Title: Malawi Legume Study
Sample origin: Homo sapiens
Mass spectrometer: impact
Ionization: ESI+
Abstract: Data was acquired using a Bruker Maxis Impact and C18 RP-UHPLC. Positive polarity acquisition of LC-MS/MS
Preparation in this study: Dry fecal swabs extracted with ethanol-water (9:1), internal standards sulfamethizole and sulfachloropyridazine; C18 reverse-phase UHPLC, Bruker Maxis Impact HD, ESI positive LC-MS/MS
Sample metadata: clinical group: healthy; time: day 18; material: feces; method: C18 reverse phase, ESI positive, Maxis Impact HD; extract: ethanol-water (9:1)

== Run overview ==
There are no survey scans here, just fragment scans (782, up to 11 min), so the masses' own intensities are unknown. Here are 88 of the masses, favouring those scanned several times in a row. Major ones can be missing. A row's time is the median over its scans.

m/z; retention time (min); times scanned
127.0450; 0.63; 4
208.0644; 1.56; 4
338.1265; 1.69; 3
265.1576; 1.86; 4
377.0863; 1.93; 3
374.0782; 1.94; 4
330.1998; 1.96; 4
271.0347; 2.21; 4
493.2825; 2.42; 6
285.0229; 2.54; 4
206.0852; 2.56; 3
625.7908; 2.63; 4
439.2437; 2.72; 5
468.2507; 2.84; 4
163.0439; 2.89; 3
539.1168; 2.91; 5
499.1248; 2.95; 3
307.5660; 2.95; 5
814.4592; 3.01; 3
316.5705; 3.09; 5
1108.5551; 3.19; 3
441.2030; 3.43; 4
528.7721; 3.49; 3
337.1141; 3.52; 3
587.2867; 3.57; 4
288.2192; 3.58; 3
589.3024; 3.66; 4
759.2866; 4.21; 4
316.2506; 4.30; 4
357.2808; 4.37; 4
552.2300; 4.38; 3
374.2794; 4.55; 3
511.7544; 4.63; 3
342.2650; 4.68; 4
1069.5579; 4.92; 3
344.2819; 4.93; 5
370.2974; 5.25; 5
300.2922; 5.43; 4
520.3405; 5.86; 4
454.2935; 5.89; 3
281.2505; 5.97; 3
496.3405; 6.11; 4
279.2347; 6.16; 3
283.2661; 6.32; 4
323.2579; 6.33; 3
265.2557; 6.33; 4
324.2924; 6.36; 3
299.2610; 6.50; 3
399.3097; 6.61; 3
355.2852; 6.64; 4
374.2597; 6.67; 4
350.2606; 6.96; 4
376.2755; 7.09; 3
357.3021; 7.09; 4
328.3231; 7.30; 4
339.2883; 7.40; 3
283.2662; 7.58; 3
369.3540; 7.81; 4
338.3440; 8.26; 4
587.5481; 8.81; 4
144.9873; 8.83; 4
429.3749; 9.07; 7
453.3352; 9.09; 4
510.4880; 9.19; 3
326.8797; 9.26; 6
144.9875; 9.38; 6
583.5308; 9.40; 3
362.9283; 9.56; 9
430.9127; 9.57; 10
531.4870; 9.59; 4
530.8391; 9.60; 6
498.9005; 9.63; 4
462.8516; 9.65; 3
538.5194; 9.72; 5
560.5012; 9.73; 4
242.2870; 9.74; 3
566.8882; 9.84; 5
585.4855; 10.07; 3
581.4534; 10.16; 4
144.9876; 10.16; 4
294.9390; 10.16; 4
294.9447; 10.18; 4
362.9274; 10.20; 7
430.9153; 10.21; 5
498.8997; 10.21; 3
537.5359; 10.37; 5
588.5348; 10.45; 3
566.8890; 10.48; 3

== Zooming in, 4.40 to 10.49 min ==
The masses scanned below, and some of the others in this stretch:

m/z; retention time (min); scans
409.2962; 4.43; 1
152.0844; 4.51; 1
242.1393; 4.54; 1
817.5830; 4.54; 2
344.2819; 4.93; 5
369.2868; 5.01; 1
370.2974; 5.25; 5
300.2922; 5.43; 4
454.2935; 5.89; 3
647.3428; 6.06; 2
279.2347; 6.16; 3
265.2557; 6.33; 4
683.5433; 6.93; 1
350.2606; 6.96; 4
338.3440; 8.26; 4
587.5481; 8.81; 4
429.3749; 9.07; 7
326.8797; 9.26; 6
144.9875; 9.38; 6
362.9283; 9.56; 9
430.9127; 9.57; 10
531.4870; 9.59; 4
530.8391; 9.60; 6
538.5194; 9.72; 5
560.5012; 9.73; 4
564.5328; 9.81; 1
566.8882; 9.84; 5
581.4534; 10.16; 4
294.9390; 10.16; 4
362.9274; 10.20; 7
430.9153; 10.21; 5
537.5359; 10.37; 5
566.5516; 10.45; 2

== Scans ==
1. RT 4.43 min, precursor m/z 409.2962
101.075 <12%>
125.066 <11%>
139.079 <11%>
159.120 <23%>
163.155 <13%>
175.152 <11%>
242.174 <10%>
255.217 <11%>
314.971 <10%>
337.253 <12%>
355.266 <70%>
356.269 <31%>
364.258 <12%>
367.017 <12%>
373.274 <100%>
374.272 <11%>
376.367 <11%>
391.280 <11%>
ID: Ion formula C24H41O5+; adduct and structure open. (p = 1.00). Likely class: Steroids and steroid derivatives.
Assigned peaks:
- 337.253 C24H33O+
- 355.266 C24H35O2+ loss of 3 H2O
- 373.274 C24H37O3+ loss of 2 H2O

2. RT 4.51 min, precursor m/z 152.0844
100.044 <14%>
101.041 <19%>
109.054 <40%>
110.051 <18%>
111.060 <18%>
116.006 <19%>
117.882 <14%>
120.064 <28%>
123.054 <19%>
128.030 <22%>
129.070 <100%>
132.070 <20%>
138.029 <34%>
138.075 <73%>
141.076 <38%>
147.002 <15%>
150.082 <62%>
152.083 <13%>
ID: Not annotated.

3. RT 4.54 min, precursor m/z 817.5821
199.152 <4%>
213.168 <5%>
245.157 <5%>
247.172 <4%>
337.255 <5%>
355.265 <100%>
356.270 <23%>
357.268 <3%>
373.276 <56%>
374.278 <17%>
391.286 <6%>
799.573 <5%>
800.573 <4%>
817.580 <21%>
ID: Ion formula C48H81O10+; adduct and structure open. (p = 1.00). Likely class: Steroids and steroid derivatives.
Assigned peaks:
- 337.255 C24H33O+
- 355.265 C24H35O2+
- 373.276 C24H37O3+
- 391.286 C24H39O4+
- 799.573 C48H79O9+ loss of H2O
- 817.580 precursor

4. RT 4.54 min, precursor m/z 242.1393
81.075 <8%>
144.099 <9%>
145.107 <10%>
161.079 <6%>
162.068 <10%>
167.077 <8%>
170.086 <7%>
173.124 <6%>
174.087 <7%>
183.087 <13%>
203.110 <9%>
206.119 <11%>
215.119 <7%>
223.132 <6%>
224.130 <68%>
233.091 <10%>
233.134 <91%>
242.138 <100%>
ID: Tentative composition C12H20NO4+.

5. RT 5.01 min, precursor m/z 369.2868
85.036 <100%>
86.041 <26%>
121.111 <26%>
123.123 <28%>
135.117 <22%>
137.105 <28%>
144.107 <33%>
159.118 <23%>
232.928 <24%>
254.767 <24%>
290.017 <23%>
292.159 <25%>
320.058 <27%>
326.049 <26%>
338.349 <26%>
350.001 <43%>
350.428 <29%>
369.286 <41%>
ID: By mass alone: 159.118 C12H15+, 135.117 C10H15+.

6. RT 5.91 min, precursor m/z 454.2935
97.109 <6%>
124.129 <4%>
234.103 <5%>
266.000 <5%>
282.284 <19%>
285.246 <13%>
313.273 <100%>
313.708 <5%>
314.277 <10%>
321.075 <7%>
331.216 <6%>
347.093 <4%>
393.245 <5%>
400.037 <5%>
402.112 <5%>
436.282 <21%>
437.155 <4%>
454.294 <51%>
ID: Lipid: LPE 16:0 (C21H44NO7P, [M+H]+).
Assigned peaks:
- 313.273 C19H37O3+
- 436.282 C21H43NO6P+ loss of H2O
- 454.294 precursor

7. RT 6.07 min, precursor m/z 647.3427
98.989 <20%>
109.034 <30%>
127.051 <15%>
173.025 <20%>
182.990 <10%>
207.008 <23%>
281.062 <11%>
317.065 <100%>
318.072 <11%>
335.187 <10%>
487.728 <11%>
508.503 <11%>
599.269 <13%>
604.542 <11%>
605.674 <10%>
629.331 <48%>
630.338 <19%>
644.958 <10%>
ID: Formula C37H44F2N4O4 ([M+H]+), rings plus double bonds: 17. No structure assigned.
Assigned peaks:
- 98.989 CHF2O3+
- 629.331 C37H43F2N4O3+ loss of H2O

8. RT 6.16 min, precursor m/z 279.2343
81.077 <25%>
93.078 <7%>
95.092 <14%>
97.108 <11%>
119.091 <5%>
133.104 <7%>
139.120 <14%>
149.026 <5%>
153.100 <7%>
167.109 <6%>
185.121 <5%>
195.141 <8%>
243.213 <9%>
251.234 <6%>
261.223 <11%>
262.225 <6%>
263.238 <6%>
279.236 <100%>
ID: Mass differences fit H2O to 261.223, 2 H2O to 243.213.

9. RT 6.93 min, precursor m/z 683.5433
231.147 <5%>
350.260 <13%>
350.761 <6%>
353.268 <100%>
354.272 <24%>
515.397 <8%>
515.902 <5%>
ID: Ion formula C38H76NaO8+; adduct and structure open. (p = 0.99).
Assigned peaks:
- 515.397 C29H55O7+

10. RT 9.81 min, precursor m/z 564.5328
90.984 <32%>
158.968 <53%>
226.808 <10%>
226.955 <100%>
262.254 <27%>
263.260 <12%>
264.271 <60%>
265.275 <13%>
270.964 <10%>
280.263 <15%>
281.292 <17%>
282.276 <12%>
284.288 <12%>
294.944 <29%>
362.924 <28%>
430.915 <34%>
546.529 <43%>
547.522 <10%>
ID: Fragments are those of a ceramide. Mass fits Cer 36:2;O2, C36H69NO3, as [M+H]+. Only the total of carbons and double bonds is known.
Assigned peaks:
- 262.254 C18H32N+
- 264.271 C18H34N+
- 280.263 C18H34NO+
- 546.529 C36H68NO2+ loss of H2O

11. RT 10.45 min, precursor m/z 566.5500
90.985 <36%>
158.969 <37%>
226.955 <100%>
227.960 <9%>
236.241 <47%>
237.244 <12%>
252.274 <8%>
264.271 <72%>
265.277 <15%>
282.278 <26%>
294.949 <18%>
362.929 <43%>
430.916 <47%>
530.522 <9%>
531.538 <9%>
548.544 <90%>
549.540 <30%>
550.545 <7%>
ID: [M+H]+ of Cer 18:1;O2/18:0, C36H71NO3 (rule-based lipid annotation).
Assigned peaks:
- 282.278 C18H36NO+
- 548.544 C36H70NO2+ loss of H2O

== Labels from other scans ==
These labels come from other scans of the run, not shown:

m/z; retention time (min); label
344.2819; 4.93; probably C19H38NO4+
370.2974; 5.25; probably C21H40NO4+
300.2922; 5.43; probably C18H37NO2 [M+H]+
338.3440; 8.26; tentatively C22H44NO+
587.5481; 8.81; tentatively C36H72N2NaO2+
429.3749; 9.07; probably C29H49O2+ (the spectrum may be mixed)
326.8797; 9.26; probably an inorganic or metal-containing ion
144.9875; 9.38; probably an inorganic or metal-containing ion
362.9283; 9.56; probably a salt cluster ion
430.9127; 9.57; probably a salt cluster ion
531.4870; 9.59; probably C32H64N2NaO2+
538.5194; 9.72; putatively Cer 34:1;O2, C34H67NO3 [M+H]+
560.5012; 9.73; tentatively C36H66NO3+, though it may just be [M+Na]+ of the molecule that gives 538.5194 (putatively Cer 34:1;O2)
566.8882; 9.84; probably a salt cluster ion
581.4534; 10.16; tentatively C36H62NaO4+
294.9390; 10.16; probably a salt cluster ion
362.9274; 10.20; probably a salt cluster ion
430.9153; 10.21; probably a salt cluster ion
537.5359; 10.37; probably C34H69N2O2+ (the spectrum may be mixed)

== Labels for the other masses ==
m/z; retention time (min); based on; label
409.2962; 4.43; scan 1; C24H41O5+
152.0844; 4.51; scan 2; not assigned
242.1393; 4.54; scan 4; tentatively C12H20NO4+
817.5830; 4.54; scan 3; C48H81O10+
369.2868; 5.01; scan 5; not assigned
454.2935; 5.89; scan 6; LPE 16:0, C21H44NO7P [M+H]+
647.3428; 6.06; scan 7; probably C37H44F2N4O4 [M+H]+
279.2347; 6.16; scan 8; not assigned
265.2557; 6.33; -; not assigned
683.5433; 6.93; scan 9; C38H76NaO8+
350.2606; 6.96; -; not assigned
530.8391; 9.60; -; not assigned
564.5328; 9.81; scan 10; Cer 36:2;O2, C36H69NO3 [M+H]+
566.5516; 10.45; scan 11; Cer 18:1;O2/18:0, C36H71NO3 [M+H]+